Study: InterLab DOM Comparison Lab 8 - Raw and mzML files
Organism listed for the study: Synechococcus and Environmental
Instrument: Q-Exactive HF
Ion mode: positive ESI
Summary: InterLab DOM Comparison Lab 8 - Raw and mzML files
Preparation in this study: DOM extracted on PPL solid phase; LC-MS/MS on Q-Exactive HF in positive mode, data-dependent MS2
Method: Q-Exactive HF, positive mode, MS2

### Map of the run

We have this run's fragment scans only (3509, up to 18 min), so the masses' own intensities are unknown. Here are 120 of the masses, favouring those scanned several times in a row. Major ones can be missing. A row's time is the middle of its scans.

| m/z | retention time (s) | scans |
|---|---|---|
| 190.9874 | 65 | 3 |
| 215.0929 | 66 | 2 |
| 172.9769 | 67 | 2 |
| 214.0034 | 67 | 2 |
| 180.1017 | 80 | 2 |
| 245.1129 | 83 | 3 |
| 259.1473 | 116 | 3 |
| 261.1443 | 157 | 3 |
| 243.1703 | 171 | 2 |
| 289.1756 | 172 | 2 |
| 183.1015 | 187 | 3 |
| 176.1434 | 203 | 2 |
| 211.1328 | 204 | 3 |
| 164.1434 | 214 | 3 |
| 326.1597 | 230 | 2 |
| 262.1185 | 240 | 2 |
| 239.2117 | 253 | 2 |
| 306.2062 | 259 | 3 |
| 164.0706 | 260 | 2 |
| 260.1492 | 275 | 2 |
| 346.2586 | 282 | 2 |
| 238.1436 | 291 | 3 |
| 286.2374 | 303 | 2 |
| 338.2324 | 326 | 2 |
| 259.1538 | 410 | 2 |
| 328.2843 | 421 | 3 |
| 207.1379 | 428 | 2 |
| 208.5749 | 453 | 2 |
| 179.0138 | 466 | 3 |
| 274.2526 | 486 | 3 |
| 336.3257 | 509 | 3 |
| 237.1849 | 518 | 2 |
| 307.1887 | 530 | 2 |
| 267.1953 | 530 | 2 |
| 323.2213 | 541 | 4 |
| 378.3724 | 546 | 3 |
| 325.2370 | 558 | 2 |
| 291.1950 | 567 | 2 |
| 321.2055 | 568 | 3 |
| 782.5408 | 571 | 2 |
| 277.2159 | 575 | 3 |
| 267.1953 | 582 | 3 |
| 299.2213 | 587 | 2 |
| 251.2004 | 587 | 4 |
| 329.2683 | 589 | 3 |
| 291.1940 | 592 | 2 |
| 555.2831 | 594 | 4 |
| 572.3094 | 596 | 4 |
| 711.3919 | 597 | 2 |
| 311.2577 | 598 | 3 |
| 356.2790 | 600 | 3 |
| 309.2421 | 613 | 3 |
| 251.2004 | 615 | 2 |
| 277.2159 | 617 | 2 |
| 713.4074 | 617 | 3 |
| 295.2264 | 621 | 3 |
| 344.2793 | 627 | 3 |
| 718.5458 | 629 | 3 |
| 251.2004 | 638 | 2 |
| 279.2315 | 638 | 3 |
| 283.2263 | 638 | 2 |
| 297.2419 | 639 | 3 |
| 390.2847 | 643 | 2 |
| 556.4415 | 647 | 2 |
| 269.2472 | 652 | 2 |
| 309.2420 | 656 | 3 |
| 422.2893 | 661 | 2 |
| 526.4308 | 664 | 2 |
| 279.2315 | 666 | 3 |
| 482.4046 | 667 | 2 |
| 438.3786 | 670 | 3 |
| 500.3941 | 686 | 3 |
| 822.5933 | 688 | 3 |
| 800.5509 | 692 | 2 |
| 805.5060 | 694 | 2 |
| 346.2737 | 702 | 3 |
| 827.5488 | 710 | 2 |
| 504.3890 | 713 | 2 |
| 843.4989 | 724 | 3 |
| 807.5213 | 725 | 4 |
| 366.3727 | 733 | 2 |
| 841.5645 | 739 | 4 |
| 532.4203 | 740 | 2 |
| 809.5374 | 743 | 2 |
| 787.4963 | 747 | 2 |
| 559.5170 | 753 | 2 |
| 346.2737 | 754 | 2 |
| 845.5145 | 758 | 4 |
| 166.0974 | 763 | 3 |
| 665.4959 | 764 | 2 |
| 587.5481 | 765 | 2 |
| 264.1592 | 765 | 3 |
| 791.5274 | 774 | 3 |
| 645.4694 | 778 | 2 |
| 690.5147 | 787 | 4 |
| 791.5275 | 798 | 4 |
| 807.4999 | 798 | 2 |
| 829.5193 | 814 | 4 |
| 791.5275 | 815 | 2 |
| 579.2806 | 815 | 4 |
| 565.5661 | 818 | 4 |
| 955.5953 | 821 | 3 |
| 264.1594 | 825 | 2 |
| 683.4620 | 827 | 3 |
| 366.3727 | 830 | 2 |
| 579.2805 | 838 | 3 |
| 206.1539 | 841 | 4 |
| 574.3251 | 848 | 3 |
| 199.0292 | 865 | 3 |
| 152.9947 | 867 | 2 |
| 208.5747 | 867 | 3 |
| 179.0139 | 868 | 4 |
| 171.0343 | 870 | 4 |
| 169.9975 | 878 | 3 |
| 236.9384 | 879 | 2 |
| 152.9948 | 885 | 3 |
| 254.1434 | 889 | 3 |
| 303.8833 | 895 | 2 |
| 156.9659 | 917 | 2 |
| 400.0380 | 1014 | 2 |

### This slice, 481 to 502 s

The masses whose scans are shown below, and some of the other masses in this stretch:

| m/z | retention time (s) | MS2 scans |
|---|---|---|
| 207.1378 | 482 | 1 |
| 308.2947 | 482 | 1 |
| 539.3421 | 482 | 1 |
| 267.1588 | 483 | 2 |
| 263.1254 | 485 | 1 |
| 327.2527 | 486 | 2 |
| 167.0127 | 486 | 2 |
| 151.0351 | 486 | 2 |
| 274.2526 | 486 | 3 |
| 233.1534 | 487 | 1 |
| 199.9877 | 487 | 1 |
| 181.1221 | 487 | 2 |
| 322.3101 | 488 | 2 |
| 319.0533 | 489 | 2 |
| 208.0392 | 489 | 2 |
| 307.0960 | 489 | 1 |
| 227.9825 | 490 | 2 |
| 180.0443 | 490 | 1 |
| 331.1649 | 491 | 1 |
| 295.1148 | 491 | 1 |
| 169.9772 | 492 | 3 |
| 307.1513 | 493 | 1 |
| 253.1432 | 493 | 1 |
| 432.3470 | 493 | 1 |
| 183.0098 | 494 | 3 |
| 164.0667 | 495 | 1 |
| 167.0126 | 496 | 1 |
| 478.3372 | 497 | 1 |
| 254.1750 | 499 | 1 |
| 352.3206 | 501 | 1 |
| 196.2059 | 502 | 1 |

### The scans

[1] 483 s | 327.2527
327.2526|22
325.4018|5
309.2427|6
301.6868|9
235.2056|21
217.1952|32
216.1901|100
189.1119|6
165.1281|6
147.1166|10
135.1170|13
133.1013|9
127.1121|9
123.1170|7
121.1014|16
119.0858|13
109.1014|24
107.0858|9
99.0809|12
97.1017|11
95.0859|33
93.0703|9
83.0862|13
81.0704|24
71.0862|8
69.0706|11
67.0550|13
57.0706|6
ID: Ion formula C19H35O4+; adduct and structure open. (p = 1.00).
Peaks: 327.2526: C19H35O4+ (precursor) | 309.2427: C19H33O3+ (loss of H2O) | 235.2056: C16H27O+ (loss of C3H8O3) | 189.1119: C9H17O4+ | 165.1281: C11H17O+ | 147.1166: C11H15+ | 135.1170: C10H15+ | 133.1013: C10H13+ | 127.1121: C8H15O+ | 123.1170: C9H15+ | 121.1014: C9H13+ | 119.0858: C9H11+ | 109.1014: C8H13+ | 107.0858: C8H11+ | 99.0809: C6H11O+ | 97.1017: C7H13+ | 95.0859: C7H11+ | 93.0703: C7H9+ | 83.0862: C6H11+ | 81.0704: C6H9+ | 71.0862: C5H11+ | 69.0706: C5H9+ | 67.0550: C5H7+ | 57.0706: C4H9+

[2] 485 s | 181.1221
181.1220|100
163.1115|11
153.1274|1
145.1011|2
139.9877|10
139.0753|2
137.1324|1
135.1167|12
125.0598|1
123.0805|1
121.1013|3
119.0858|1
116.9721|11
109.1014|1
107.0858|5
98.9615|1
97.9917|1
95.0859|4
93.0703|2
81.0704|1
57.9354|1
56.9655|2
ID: Tentatively Dihydroactinidiolide, CC1(C)CCCC2(C)OC(=O)C=C12 (C11H16O2, [M+H]+). (p = 0.56).
Peaks: 181.1220: C11H17O2+ (precursor) | 163.1115: C11H15O+ (loss of H2O) | 153.1274: C10H17O+ (loss of CO) | 145.1011: C11H13+ (loss of 2 H2O) | 139.0753: C8H11O2+ (loss of C3H6) | 137.1324: C10H17+ (loss of CO2) | 135.1167: C10H15+ (loss of CH2O2) | 125.0598: C7H9O2+ (loss of C4H8) | 123.0805: C8H11O+ (loss of C3H6O) | 121.1013: C9H13+ (loss of C2H4O2) | 119.0858: C9H11+ (loss of C2H6O2) | 109.1014: C8H13+ (loss of C3H4O2) | 107.0858: C8H11+ (loss of C3H6O2) | 95.0859: C7H11+ (loss of C4H6O2) | 93.0703: C7H9+ (loss of C4H8O2) | 81.0704: C6H9+
Possible structures for C11H16O2 [M+H]+ (probability): Dihydroactinidiolide, CC1(C)CCCC2(C)OC(=O)C=C12: 56% | other: 44%

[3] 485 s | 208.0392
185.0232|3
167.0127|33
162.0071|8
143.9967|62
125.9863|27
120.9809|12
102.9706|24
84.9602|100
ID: Reads as calcium adduct ion (CaC7H10N3O2+). (p = 0.60)

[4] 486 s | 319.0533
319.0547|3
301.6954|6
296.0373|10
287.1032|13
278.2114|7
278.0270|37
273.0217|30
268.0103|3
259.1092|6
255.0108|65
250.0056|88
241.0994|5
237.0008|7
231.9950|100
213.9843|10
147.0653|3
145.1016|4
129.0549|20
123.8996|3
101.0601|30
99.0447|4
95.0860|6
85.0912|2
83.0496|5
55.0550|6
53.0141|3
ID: Low-mass fragments fit 129.0549 C6H9O3+, 101.0601 C5H9O2+, 95.0860 C7H11+.

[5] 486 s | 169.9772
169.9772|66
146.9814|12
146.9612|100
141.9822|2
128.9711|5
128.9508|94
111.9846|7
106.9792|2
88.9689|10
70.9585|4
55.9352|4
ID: Likely inorganic or metal-containing ion. (p = 0.80)

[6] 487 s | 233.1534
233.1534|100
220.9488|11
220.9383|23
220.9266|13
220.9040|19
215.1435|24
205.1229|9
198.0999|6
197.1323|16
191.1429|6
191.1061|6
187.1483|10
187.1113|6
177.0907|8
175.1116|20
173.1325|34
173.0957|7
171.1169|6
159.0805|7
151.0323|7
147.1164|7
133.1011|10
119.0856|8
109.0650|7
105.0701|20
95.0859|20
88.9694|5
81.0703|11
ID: Ion formula C15H21O2+; adduct and structure open. (p = 1.00).
Peaks: 233.1534: C15H21O2+ (precursor) | 215.1435: C15H19O+ (loss of H2O) | 205.1229: C13H17O2+ (loss of C2H4) | 197.1323: C15H17+ (loss of 2 H2O) | 191.1429: C13H19O+ (loss of C2H2O) | 191.1061: C12H15O2+ (loss of C3H6) | 187.1483: C14H19+ (loss of CH2O2) | 187.1113: C13H15O+ (loss of C2H6O) | 177.0907: C11H13O2+ (loss of C4H8) | 175.1116: C12H15O+ (loss of C3H6O) | 173.1325: C13H17+ (loss of C2H4O2) | 173.0957: C12H13O+ (loss of C3H8O) | 171.1169: C13H15+ (loss of C2H6O2) | 159.0805: C11H11O+ (loss of C4H10O) | 147.1164: C11H15+ (loss of C4H6O2) | 133.1011: C10H13+ | 119.0856: C9H11+ | 109.0650: C7H9O+ | 105.0701: C8H9+ | 95.0859: C7H11+ | 81.0703: C6H9+

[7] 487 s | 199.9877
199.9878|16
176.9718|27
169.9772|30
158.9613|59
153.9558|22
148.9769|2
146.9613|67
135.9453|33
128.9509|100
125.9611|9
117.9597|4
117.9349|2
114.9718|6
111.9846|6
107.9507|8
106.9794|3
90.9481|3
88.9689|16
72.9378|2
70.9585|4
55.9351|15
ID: Likely inorganic or metal-containing ion. (p = 0.80)

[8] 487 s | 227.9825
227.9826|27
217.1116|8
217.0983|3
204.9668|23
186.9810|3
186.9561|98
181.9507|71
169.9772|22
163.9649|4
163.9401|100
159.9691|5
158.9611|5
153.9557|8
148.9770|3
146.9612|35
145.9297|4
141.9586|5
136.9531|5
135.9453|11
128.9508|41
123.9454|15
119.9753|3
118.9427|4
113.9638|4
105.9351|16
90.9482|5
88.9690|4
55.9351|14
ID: Likely inorganic or metal-containing ion. (p = 0.80)

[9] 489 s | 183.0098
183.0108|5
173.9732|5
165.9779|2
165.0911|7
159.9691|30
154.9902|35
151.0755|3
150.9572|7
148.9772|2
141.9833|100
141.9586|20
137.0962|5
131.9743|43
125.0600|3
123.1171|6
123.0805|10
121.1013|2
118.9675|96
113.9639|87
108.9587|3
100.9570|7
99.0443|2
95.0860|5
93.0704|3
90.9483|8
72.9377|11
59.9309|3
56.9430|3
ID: Likely inorganic or metal-containing ion. (p = 0.80)

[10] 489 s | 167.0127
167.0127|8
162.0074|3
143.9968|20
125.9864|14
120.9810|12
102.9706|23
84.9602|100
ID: Likely inorganic or metal-containing ion. (p = 0.80)

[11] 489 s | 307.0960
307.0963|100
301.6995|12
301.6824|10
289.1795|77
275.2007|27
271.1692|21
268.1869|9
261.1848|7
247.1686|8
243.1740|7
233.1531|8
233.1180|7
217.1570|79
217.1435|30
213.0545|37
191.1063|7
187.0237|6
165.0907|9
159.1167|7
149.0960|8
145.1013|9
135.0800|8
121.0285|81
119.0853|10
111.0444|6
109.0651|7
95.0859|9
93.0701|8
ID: Low-mass fragments fit 149.0960 C10H13O+, 145.1013 C11H13+, 119.0853 C9H11+, 111.0444 C6H7O2+, 109.0651 C7H9O+, 95.0859 C7H11+, 93.0701 C7H9+.

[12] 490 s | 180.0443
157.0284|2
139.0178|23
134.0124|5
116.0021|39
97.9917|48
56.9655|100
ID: Reads as calcium adduct ion (CaC6H10N3O+). (p = 0.94)

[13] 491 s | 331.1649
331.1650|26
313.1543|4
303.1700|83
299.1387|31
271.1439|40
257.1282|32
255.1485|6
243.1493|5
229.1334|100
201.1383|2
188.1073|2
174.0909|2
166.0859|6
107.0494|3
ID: Ion C18H23N2O4+, likely [M+H]+ of C18H22N2O4; structure open. (p = 0.87).
Peaks: 331.1650: C18H23N2O4+ (precursor) | 303.1700: C17H23N2O3+ (loss of CO) | 299.1387: C17H19N2O3+ (loss of CH4O) | 271.1439: C16H19N2O2+ (loss of C2H4O2) | 257.1282: C15H17N2O2+ (loss of C3H6O2) | 243.1493: C15H19N2O+ (loss of C3H4O3) | 229.1334: C14H17N2O+ | 166.0859: C9H12NO2+

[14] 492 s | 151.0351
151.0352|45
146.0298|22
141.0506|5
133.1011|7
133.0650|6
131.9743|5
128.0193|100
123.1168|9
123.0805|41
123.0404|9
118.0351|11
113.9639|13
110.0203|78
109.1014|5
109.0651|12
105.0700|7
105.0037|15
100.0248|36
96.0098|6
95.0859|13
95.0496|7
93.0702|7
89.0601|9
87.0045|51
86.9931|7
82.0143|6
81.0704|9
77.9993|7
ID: Low-mass fragments fit 95.0496 C6H7O+.

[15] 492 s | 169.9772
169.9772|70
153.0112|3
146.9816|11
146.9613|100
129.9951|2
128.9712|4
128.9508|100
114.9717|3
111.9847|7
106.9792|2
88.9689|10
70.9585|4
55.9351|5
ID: Likely inorganic or metal-containing ion. (p = 0.80)

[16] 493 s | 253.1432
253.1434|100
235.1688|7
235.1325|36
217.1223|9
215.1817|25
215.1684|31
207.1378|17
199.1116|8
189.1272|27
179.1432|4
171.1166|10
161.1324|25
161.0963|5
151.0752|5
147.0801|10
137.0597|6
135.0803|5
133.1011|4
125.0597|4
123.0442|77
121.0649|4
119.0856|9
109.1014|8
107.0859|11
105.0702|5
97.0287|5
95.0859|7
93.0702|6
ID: Ion C14H21O4+, likely [M+H]+ of C14H20O4; structure open. (p = 0.80).
Peaks: 253.1434: C14H21O4+ (precursor) | 235.1325: C14H19O3+ (loss of H2O) | 217.1223: C14H17O2+ (loss of 2 H2O) | 207.1378: C13H19O2+ (loss of CH2O2) | 199.1116: C14H15O+ (loss of 3 H2O) | 189.1272: C13H17O+ (loss of CH2O2 + H2O) | 179.1432: C12H19O+ (loss of C2H2O3) | 171.1166: C13H15+ | 161.1324: C12H17+ (loss of C2H4O4) | 161.0963: C11H13O+ (loss of C3H8O3) | 151.0752: C9H11O2+ | 147.0801: C10H11O+ | 137.0597: C8H9O2+ | 135.0803: C9H11O+ | 133.1011: C10H13+ | 125.0597: C7H9O2+ | 123.0442: C7H7O2+ | 121.0649: C8H9O+ | 119.0856: C9H11+ | 109.1014: C8H13+ | 107.0859: C8H11+ | 105.0702: C8H9+ | 97.0287: C5H5O2+ | 95.0859: C7H11+ | 93.0702: C7H9+

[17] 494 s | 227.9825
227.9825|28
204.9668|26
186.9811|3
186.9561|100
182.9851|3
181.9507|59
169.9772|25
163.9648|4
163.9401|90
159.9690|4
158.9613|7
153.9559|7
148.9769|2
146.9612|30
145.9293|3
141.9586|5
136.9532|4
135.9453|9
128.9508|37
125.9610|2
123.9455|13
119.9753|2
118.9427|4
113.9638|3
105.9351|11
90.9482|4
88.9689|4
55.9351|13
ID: Likely inorganic or metal-containing ion. (p = 0.80)

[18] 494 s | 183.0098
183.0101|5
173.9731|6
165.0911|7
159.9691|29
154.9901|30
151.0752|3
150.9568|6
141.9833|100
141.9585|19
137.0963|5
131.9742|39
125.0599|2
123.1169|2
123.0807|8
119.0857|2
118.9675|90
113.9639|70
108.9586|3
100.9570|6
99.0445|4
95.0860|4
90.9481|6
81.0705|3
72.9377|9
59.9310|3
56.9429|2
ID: Likely inorganic or metal-containing ion. (p = 0.80)

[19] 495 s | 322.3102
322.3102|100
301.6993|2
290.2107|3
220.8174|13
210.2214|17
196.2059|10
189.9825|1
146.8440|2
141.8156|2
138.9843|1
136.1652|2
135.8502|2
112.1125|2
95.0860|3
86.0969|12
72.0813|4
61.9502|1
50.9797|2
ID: Best ion formula, uncertain: C21H40NO+. (p = 0.81).
Peaks: 322.3102: C21H40NO+ (precursor) | 210.2214: C14H28N+ | 196.2059: C13H26N+ | 112.1125: C7H14N+ | 95.0860: C7H11+ | 86.0969: C5H12N+ | 72.0813: C4H10N+

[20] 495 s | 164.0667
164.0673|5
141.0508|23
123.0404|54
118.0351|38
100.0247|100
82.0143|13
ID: Reads as magnesium adduct ion (MgC6H10N3O+). (p = 0.56)

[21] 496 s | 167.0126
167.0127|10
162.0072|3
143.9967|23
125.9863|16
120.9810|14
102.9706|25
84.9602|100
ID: Likely inorganic or metal-containing ion. (p = 0.80)

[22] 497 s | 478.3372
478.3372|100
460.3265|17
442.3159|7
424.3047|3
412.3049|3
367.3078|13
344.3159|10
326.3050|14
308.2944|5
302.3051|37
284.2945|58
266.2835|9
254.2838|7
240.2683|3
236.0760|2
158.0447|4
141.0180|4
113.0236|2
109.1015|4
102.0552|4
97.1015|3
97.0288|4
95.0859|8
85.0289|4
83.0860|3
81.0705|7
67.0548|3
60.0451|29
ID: Ion C24H48NO8+, likely [M+H]+ of C24H47NO8; structure open. (p = 0.96).
Peaks: 478.3372: C24H48NO8+ (precursor) | 460.3265: C24H46NO7+ (loss of H2O) | 442.3159: C24H44NO6+ (loss of 2 H2O) | 344.3159: C20H42NO3+ | 326.3050: C20H40NO2+ | 308.2944: C20H38NO+ | 302.3051: C18H40NO2+ | 284.2945: C18H38NO+ | 254.2838: C17H36N+ | 240.2683: C16H34N+ | 158.0447: C6H8NO4+ | 141.0180: C6H5O4+ | 113.0236: C5H5O3+ | 109.1015: C8H13+ | 102.0552: C4H8NO2+ | 97.1015: C7H13+ | 97.0288: C5H5O2+ | 95.0859: C7H11+ | 85.0289: C4H5O2+ | 83.0860: C6H11+ | 81.0705: C6H9+ | 67.0548: C5H7+ | 60.0451: C2H6NO+

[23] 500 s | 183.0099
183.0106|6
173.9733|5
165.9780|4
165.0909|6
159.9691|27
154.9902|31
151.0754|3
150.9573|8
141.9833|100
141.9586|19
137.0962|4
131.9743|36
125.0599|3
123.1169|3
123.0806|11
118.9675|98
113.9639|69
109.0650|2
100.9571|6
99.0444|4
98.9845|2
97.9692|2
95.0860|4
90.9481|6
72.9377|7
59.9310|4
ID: Likely inorganic or metal-containing ion. (p = 0.80)

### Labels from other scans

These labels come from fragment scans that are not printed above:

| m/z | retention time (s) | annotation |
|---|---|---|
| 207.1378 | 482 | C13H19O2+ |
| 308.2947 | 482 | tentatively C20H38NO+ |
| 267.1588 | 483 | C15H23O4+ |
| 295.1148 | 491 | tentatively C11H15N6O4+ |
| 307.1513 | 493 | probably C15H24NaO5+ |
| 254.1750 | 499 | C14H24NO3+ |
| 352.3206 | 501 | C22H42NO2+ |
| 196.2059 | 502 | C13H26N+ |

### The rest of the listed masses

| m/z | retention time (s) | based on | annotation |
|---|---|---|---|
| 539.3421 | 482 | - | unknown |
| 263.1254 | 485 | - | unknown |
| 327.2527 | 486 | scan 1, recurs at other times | C19H35O4+ (perhaps background, or a peak's tail) |
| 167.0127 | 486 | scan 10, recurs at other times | probably an inorganic or metal-containing ion (perhaps background, or a peak's tail) |
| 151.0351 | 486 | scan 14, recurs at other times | unknown (perhaps background, or a peak's tail) |
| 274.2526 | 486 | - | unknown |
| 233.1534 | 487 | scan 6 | C15H21O2+ |
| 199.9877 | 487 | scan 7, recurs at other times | probably an inorganic or metal-containing ion (perhaps background, or a peak's tail) |
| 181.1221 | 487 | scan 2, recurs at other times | tentatively Dihydroactinidiolide, C11H16O2 [M+H]+ (perhaps background, or a peak's tail) |
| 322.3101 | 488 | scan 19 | tentatively C21H40NO+ |
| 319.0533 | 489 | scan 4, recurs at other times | unknown (perhaps background, or a peak's tail) |
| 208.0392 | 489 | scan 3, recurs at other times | probably a calcium adduct ion (perhaps background, or a peak's tail) |
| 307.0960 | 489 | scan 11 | unknown |
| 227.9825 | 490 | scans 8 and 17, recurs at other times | probably an inorganic or metal-containing ion (perhaps background, or a peak's tail) |
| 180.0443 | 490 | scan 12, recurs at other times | probably a calcium adduct ion (perhaps background, or a peak's tail) |
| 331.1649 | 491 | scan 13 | probably C18H22N2O4 [M+H]+ |
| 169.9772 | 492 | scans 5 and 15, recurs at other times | probably an inorganic or metal-containing ion (perhaps background, or a peak's tail) |
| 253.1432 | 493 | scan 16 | probably C14H20O4 [M+H]+ |
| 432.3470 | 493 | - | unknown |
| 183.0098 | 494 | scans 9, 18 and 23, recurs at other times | probably an inorganic or metal-containing ion (perhaps background, or a peak's tail) |
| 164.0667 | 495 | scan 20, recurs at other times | probably a magnesium adduct ion (perhaps background, or a peak's tail) |
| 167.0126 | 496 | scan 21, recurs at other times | probably an inorganic or metal-containing ion (perhaps background, or a peak's tail) |
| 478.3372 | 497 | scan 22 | probably C24H47NO8 [M+H]+ |